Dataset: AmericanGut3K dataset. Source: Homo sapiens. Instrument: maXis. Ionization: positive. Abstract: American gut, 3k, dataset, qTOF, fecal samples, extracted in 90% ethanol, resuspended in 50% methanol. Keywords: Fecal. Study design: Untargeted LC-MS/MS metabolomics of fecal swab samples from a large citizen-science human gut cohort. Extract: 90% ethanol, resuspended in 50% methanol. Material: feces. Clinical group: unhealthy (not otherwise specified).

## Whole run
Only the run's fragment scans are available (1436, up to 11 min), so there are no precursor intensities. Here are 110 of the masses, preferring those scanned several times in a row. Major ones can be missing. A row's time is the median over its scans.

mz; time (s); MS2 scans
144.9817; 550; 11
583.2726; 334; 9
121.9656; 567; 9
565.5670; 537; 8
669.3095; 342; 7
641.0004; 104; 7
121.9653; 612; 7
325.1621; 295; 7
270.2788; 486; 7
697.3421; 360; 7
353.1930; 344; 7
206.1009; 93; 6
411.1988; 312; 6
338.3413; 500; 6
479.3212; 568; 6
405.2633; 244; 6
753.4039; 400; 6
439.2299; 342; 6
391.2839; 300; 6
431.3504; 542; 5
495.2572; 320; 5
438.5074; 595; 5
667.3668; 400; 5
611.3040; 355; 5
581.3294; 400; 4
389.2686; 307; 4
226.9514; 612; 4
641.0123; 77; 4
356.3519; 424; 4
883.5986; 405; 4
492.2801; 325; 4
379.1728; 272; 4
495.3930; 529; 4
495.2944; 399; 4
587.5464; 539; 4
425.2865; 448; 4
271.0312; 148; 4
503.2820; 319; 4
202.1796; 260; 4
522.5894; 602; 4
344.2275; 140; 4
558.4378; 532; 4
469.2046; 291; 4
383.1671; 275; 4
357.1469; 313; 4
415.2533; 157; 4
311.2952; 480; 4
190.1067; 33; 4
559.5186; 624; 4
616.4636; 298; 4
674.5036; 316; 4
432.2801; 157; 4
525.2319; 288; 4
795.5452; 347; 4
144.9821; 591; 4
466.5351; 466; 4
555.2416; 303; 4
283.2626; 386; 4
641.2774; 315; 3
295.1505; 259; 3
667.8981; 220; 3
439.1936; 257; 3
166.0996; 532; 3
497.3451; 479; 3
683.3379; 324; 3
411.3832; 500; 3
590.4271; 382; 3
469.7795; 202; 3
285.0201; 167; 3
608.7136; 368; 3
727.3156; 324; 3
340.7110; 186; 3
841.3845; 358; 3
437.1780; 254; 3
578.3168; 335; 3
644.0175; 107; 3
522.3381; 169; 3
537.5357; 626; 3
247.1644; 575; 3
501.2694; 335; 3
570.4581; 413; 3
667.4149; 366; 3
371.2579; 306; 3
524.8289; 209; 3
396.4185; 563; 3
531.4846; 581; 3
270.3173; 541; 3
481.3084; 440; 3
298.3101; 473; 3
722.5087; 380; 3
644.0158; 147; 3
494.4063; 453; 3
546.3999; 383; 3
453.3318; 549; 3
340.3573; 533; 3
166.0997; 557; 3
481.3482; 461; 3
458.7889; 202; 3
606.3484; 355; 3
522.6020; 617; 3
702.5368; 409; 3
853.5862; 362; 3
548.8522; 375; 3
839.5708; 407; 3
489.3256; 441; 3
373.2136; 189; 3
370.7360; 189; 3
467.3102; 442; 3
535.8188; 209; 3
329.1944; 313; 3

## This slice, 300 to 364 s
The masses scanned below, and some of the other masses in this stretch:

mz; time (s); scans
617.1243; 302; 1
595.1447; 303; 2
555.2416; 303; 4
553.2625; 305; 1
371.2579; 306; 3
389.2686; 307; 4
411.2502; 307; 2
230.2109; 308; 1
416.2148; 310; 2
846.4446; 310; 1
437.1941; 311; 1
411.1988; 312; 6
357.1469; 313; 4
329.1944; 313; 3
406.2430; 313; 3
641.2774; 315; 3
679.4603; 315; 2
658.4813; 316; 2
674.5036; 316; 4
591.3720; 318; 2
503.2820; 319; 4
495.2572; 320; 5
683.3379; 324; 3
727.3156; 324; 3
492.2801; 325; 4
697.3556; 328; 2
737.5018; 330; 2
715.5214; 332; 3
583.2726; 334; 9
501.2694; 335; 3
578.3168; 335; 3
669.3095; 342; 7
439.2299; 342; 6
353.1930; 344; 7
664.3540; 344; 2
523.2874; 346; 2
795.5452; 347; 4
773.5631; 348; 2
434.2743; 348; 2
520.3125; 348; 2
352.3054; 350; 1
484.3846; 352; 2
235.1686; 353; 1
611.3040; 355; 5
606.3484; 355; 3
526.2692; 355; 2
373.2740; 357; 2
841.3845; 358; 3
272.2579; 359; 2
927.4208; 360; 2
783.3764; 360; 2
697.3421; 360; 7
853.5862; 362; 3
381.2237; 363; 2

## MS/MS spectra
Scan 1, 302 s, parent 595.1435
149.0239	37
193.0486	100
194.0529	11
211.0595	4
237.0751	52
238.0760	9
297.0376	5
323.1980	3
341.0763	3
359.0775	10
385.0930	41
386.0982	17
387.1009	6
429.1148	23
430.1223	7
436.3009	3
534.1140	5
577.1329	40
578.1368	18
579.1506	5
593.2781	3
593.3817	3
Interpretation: [M+H]+ of C30H26O13; best candidate, uncertain: O=C(O)c1ccc(C(=O)OCCOC(=O)c2ccc(C(=O)OCCOC(=O)c3ccc(C(=O)OCCO)cc3)cc2)cc1. Confidence 0.59.
Fragment ions: 149.0239: C8H5O3+; 193.0486: C10H9O4+; 211.0595: C10H11O5+; 237.0751: C12H13O5+; 297.0376: C16H9O6+; 359.0775: C18H15O8+; 385.0930: C20H17O8+; 429.1148: C22H21O9+; 577.1329: C30H25O12+ (H2O lost)
Structure candidates for C30H26O13 [M+H]+, most likely first: O=C(O)c1ccc(C(=O)OCCOC(=O)c2ccc(C(=O)OCCOC(=O)c3ccc(C(=O)OCCO)cc3)cc2)cc1 59%; not listed 41%

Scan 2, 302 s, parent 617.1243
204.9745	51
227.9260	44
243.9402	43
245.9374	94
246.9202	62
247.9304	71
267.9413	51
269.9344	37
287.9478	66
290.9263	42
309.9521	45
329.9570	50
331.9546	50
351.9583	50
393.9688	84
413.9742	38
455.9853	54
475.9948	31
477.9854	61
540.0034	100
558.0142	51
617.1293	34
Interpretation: Comes out with scan 1, and the two masses fit one molecule, C30H26O13, as [M+H]+ there and [M+Na]+ here. So this ion is probably C30H26NaO13+.

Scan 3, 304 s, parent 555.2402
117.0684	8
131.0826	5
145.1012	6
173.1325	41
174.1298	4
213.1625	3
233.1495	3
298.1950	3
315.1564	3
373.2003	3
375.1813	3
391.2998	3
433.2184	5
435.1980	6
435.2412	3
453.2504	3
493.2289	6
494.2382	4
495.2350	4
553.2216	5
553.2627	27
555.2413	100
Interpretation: Tentative composition C25H40NaO12+. Another ion of the same compound would help confirm this. Confidence 0.66.
Fragment ions: 145.1012: C11H13+; 173.1325: C13H17+; 213.1625: C16H21+; 233.1495: C13H22NaO2+; 315.1564: C17H24NaO4+; 373.2003: C22H29O5+; 493.2289: C22H37O12+ (C3H3Na lost); 555.2413: precursor

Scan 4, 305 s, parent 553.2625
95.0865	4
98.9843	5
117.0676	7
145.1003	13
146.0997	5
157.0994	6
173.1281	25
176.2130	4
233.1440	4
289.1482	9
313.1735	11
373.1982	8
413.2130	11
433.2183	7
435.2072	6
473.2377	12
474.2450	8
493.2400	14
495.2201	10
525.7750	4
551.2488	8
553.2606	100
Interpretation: Tentative composition C26H42NaO11+.

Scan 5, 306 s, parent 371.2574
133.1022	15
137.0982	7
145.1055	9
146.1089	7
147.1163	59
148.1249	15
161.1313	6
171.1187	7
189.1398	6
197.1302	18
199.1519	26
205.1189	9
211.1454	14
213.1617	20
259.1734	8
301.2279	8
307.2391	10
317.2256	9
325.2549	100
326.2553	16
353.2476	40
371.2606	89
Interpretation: Losses from the precursor: H2O to 353.2476. Low-mass fragments fit 147.1163 C11H15+.

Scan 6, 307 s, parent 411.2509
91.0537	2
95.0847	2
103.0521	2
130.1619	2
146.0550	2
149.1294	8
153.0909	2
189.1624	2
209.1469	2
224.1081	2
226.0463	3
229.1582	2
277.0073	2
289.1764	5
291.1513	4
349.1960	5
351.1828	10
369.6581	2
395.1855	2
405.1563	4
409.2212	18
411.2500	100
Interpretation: Tentative composition C24H36NaO4+. This scan alone may not settle the call.

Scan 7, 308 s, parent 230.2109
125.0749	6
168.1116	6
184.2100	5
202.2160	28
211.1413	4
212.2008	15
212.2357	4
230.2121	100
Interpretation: Ion C13H28NO2+, likely [M+H]+ of C13H27NO2; structure open. This scan alone may not settle the call. Confidence 0.80.
Fragment ions: 202.2160: C12H28NO+ (CO lost); 212.2008: C13H26NO+ (H2O lost); 230.2121: precursor

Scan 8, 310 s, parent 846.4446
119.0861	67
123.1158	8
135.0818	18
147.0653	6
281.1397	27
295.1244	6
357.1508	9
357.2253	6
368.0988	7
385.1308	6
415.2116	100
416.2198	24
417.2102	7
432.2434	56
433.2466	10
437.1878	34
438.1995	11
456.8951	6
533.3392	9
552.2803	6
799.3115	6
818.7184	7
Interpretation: Tentative composition C48H64NO12+. Another ion of the same compound would help confirm this. Confidence 0.71.
Fragment ions: 119.0861: C9H11+; 123.1158: C9H15+; 147.0653: C6H11O4+; 281.1397: C18H19NO2+•; 357.2253: C19H33O6+; 368.0988: C16H18NO9+; 415.2116: C24H31O6+; 416.2198: C27H30NO3+; 417.2102: C20H33O9+; 432.2434: C17H38NO11+; 437.1878: C33H25O+; 438.1995: C33H26O+•; 533.3392: C38H45O2+; 552.2803: C28H42NO10+

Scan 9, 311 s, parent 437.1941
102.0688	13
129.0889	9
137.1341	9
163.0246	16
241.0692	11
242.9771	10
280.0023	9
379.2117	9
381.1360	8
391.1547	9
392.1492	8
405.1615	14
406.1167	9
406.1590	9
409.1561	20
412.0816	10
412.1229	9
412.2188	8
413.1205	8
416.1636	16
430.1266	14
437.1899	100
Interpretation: Tentative composition C24H30NaO6+. This scan alone may not settle the call.

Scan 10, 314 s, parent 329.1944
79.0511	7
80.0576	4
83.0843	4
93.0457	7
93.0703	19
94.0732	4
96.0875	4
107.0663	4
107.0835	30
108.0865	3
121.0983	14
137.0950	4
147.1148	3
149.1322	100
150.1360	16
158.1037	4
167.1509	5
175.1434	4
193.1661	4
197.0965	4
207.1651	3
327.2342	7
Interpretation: Ion C17H29O6+, likely [M+H]+ of C17H28O6; structure open. This scan alone may not settle the call. Confidence 0.88.
Fragment ions: 83.0843: C6H11+; 93.0703: C7H9+; 149.1322: C11H17+; 197.0965: C14H13O+

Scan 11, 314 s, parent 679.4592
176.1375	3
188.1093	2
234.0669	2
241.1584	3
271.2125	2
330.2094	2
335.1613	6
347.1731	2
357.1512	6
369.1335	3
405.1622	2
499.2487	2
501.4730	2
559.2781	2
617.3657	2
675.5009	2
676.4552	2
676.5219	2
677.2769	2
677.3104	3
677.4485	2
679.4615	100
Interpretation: Tentative composition C33H68NaO12+. Another ion of the same compound would help confirm this.

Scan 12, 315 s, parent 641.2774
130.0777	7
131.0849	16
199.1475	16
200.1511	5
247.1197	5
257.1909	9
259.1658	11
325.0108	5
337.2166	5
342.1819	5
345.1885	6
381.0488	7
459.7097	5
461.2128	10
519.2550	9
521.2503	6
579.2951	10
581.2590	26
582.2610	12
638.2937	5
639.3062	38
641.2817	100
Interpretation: Losses from the precursor: C6H12O6 to 461.2128. Low-mass fragments fit 131.0849 C10H11+.

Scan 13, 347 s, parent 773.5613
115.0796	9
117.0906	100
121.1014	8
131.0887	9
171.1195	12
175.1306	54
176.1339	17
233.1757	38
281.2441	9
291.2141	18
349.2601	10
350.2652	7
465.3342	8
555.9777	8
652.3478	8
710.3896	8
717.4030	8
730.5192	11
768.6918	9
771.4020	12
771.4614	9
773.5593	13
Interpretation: Ion C39H81O14+, likely [M+H]+ of C39H80O14; structure open. Confidence 0.75. Likely class: Organooxygen compounds.
Fragment ions: 117.0906: C6H13O2+; 121.1014: C9H13+; 233.1757: C12H25O4+; 291.2141: C15H31O5+; 773.5593: precursor
Structure candidates for C39H80O14 [M+H]+, most likely first: CC(O)COC(C)COC(C)COC(C)COC(C)COC(C)COC(C)COC(C)COC(C)COC(C)COC(C)COC(C)COC(C)CO 44%; not listed 56%

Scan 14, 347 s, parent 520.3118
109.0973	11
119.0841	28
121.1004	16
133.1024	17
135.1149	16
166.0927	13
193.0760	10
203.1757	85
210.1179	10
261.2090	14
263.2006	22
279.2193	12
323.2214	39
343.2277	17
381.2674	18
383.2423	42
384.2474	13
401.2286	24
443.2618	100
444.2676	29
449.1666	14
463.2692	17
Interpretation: Composition C25H46NO10+; not identified further. This scan alone may not settle the call.

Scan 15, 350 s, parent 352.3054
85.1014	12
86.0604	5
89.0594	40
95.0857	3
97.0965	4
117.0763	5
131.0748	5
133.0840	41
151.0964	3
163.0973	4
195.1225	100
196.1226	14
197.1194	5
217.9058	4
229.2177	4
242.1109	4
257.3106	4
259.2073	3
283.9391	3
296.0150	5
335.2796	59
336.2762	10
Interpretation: Tentative composition C18H42NO5+. This scan alone may not settle the call. Confidence 0.73.
Fragment ions: 85.1014: C6H13+; 195.1225: C8H19O5+; 335.2796: C18H39O5+ (NH3 lost)
Structure candidates for C18H38O5 [M+NH4]+, most likely first: 2-[2-[2-(2-decoxyethoxy)ethoxy]ethoxy]ethanol, CCCCCCCCCCOCCOCCOCCOCCO 27%; not listed 73%

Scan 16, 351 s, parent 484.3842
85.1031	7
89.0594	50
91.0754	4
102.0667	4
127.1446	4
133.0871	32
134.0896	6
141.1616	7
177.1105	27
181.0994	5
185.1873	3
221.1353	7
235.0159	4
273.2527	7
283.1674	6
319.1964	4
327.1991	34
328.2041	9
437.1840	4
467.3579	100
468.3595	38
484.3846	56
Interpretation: Ion C24H54NO8+, likely [M+NH4]+ of C24H50O8; structure open. This scan alone may not settle the call. Confidence 0.70.
Fragment ions: 89.0594: C4H9O2+; 327.1991: C14H31O8+; 467.3579: C24H51O8+ (NH3 lost); 484.3846: precursor
Structure candidates for C24H50O8 [M+NH4]+, most likely first: CCCCCCCCCCOCCOCCOCCOCCOCCOCCOCCO 24%; CCCCCCCCCCC(O)COCCOCCOCCOCCOCCOCCO 4%; CCCCCC(CCCC)OCCOCCOCCOCCOCCOCCOCCO 3%; not listed 69%

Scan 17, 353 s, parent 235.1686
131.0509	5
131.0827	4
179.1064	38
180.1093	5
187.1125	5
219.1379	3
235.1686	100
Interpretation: Likely 3,5-Ditert-butyl-4-hydroxybenzaldehyde, CC(C)(C)c1cc(C=O)cc(C(C)(C)C)c1O (C15H22O2, [M+H]+). Confidence 0.88.
Fragment ions: 179.1064: C11H15O2+ from *c1cc(C=O)cc(C(C)(C)C)c1O; 187.1125: C13H15O+; 219.1379: C14H19O2+ (CH4 lost); 235.1686: precursor
Structure candidates for C15H22O2 [M+H]+, most likely first: 3,5-Ditert-butyl-4-hydroxybenzaldehyde, CC(C)(C)c1cc(C=O)cc(C(C)(C)C)c1O 88%; 3,5-Di-tert-butylsalicylaldehyde, CC(C)(C)c1cc(C=O)c(O)c(C(C)(C)C)c1 5%; not listed 7%

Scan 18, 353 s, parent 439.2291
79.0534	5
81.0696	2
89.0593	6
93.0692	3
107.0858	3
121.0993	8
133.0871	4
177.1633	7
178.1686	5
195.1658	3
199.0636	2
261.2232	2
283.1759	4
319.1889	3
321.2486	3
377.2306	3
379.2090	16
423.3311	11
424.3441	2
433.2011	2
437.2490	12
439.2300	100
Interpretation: Ion C21H36NaO8+, likely [M+Na]+ of C21H36O8; structure open. Confidence 0.88.
Fragment ions: 79.0534: C6H7+; 81.0696: C6H9+; 89.0593: C4H9O2+; 93.0692: C7H9+; 107.0858: C8H11+; 177.1633: C13H21+; 283.1759: C12H27O7+; 377.2306: C20H34NaO5+ (CH2O3 lost); 379.2090: C19H32NaO6+ (C2H4O2 lost); 439.2300: precursor

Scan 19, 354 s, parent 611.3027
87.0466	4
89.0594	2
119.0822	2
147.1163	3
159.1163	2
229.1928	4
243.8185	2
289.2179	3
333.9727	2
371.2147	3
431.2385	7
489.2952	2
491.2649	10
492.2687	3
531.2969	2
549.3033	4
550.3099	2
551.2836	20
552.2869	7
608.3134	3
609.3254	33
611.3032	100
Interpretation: Tentative composition C29H48NaO12+. This scan alone may not settle the call. Confidence 0.79.
Fragment ions: 89.0594: C4H9O2+; 147.1163: C11H15+; 159.1163: C12H15+; 431.2385: C23H36NaO6+; 491.2649: C27H39O8+; 549.3033: C28H46NaO9+ (CH2O3 lost); 611.3032: precursor

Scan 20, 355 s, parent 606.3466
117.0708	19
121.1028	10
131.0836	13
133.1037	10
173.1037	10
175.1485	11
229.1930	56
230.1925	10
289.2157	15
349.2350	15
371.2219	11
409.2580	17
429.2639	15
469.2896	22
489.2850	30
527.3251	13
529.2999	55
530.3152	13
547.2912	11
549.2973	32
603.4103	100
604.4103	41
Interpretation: Tentative composition C29H52NO12+. This scan alone may not settle the call.

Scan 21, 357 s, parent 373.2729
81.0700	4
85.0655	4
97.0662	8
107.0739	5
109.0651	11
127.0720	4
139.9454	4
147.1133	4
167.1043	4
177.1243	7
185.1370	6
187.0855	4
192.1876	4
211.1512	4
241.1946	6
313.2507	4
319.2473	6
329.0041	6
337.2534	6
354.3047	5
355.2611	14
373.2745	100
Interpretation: Composition C24H37O3+; not identified further.

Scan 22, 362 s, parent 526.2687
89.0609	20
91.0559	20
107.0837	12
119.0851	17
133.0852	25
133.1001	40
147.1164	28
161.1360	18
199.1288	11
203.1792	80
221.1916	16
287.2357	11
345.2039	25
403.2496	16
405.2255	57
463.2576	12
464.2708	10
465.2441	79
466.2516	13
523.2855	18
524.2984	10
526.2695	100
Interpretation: Low-mass fragments fit 147.1164 C11H15+, 133.1001 C10H13+, 119.0851 C9H11+.

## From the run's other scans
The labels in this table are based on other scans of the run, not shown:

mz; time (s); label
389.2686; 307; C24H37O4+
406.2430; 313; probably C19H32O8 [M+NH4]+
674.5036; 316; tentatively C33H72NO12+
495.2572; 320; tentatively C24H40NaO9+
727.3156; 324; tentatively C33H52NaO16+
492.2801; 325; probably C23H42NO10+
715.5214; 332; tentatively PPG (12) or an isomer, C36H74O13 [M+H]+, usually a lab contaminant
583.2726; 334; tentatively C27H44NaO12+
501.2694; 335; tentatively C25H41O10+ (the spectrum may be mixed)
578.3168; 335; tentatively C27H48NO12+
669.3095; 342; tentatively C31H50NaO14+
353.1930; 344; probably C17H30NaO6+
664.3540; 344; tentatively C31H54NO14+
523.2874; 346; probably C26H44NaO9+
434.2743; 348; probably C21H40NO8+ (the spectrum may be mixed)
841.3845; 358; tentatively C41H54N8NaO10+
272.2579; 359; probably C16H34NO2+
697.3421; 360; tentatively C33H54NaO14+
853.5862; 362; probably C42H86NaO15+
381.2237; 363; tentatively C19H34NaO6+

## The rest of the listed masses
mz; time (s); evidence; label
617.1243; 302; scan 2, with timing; probably [M+Na]+ of the molecule that gives 595.1447 (C30H26O13), usually a lab contaminant
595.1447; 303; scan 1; tentatively O=C(O)c1ccc(C(=O)OCCOC(=O)c2ccc(C(=O)OCCOC(=O)c3ccc(C(=O)OCCO)cc3)cc2)cc1, C30H26O13 [M+H]+, usually a lab contaminant
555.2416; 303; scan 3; tentatively C25H40NaO12+
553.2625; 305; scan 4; tentatively C26H42NaO11+
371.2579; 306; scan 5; unassigned
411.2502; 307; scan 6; tentatively C24H36NaO4+
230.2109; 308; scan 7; probably C13H27NO2 [M+H]+
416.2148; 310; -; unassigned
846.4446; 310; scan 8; tentatively C48H64NO12+
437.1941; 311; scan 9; tentatively C24H30NaO6+
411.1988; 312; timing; probably [M+Na]+ of the molecule that gives 406.2430 (C19H32O8)
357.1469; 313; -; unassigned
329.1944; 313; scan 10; probably C17H28O6 [M+H]+
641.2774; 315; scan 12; unassigned
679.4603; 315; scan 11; tentatively C33H68NaO12+
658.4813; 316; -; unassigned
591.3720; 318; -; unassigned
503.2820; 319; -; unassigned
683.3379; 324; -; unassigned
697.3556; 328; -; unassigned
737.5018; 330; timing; probably [M+Na]+ of the molecule that gives 715.5214 (tentatively PPG (12) or an isomer), usually a lab contaminant
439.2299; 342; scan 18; probably C21H36O8 [M+Na]+
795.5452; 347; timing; probably [M+Na]+ of the molecule that gives 773.5631 (C39H80O14)
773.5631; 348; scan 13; probably C39H80O14 [M+H]+
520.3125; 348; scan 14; probably C25H46NO10+
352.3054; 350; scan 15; tentatively C18H42NO5+
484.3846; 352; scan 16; probably C24H50O8 [M+NH4]+
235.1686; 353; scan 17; likely 3,5-Ditert-butyl-4-hydroxybenzaldehyde, C15H22O2 [M+H]+, usually a lab contaminant
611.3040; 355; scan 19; tentatively C29H48NaO12+
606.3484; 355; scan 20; tentatively C29H52NO12+
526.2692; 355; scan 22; unassigned
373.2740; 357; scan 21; probably C24H37O3+
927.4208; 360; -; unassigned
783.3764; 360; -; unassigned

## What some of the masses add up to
- At 303 s, 2 masses probably come from one molecule, tentatively O=C(O)c1ccc(C(=O)OCCOC(=O)c2ccc(C(=O)OCCOC(=O)c3ccc(C(=O)OCCO)cc3)cc2)cc1 (C30H26O13), usually a lab contaminant: 595.1447 [M+H]+ and 617.1243 [M+Na]+.
- At 313 s, 2 masses probably come from one molecule, C19H32O8: 406.2430 [M+NH4]+ and 411.1988 [M+Na]+.
- At 332 s, 2 masses probably come from one molecule, tentatively PPG (12) or an isomer (C36H74O13), usually a lab contaminant: 715.5214 [M+H]+ and 737.5018 [M+Na]+.
- At 348 s, 2 masses probably come from one molecule, C39H80O14: 773.5631 [M+H]+ and 795.5452 [M+Na]+.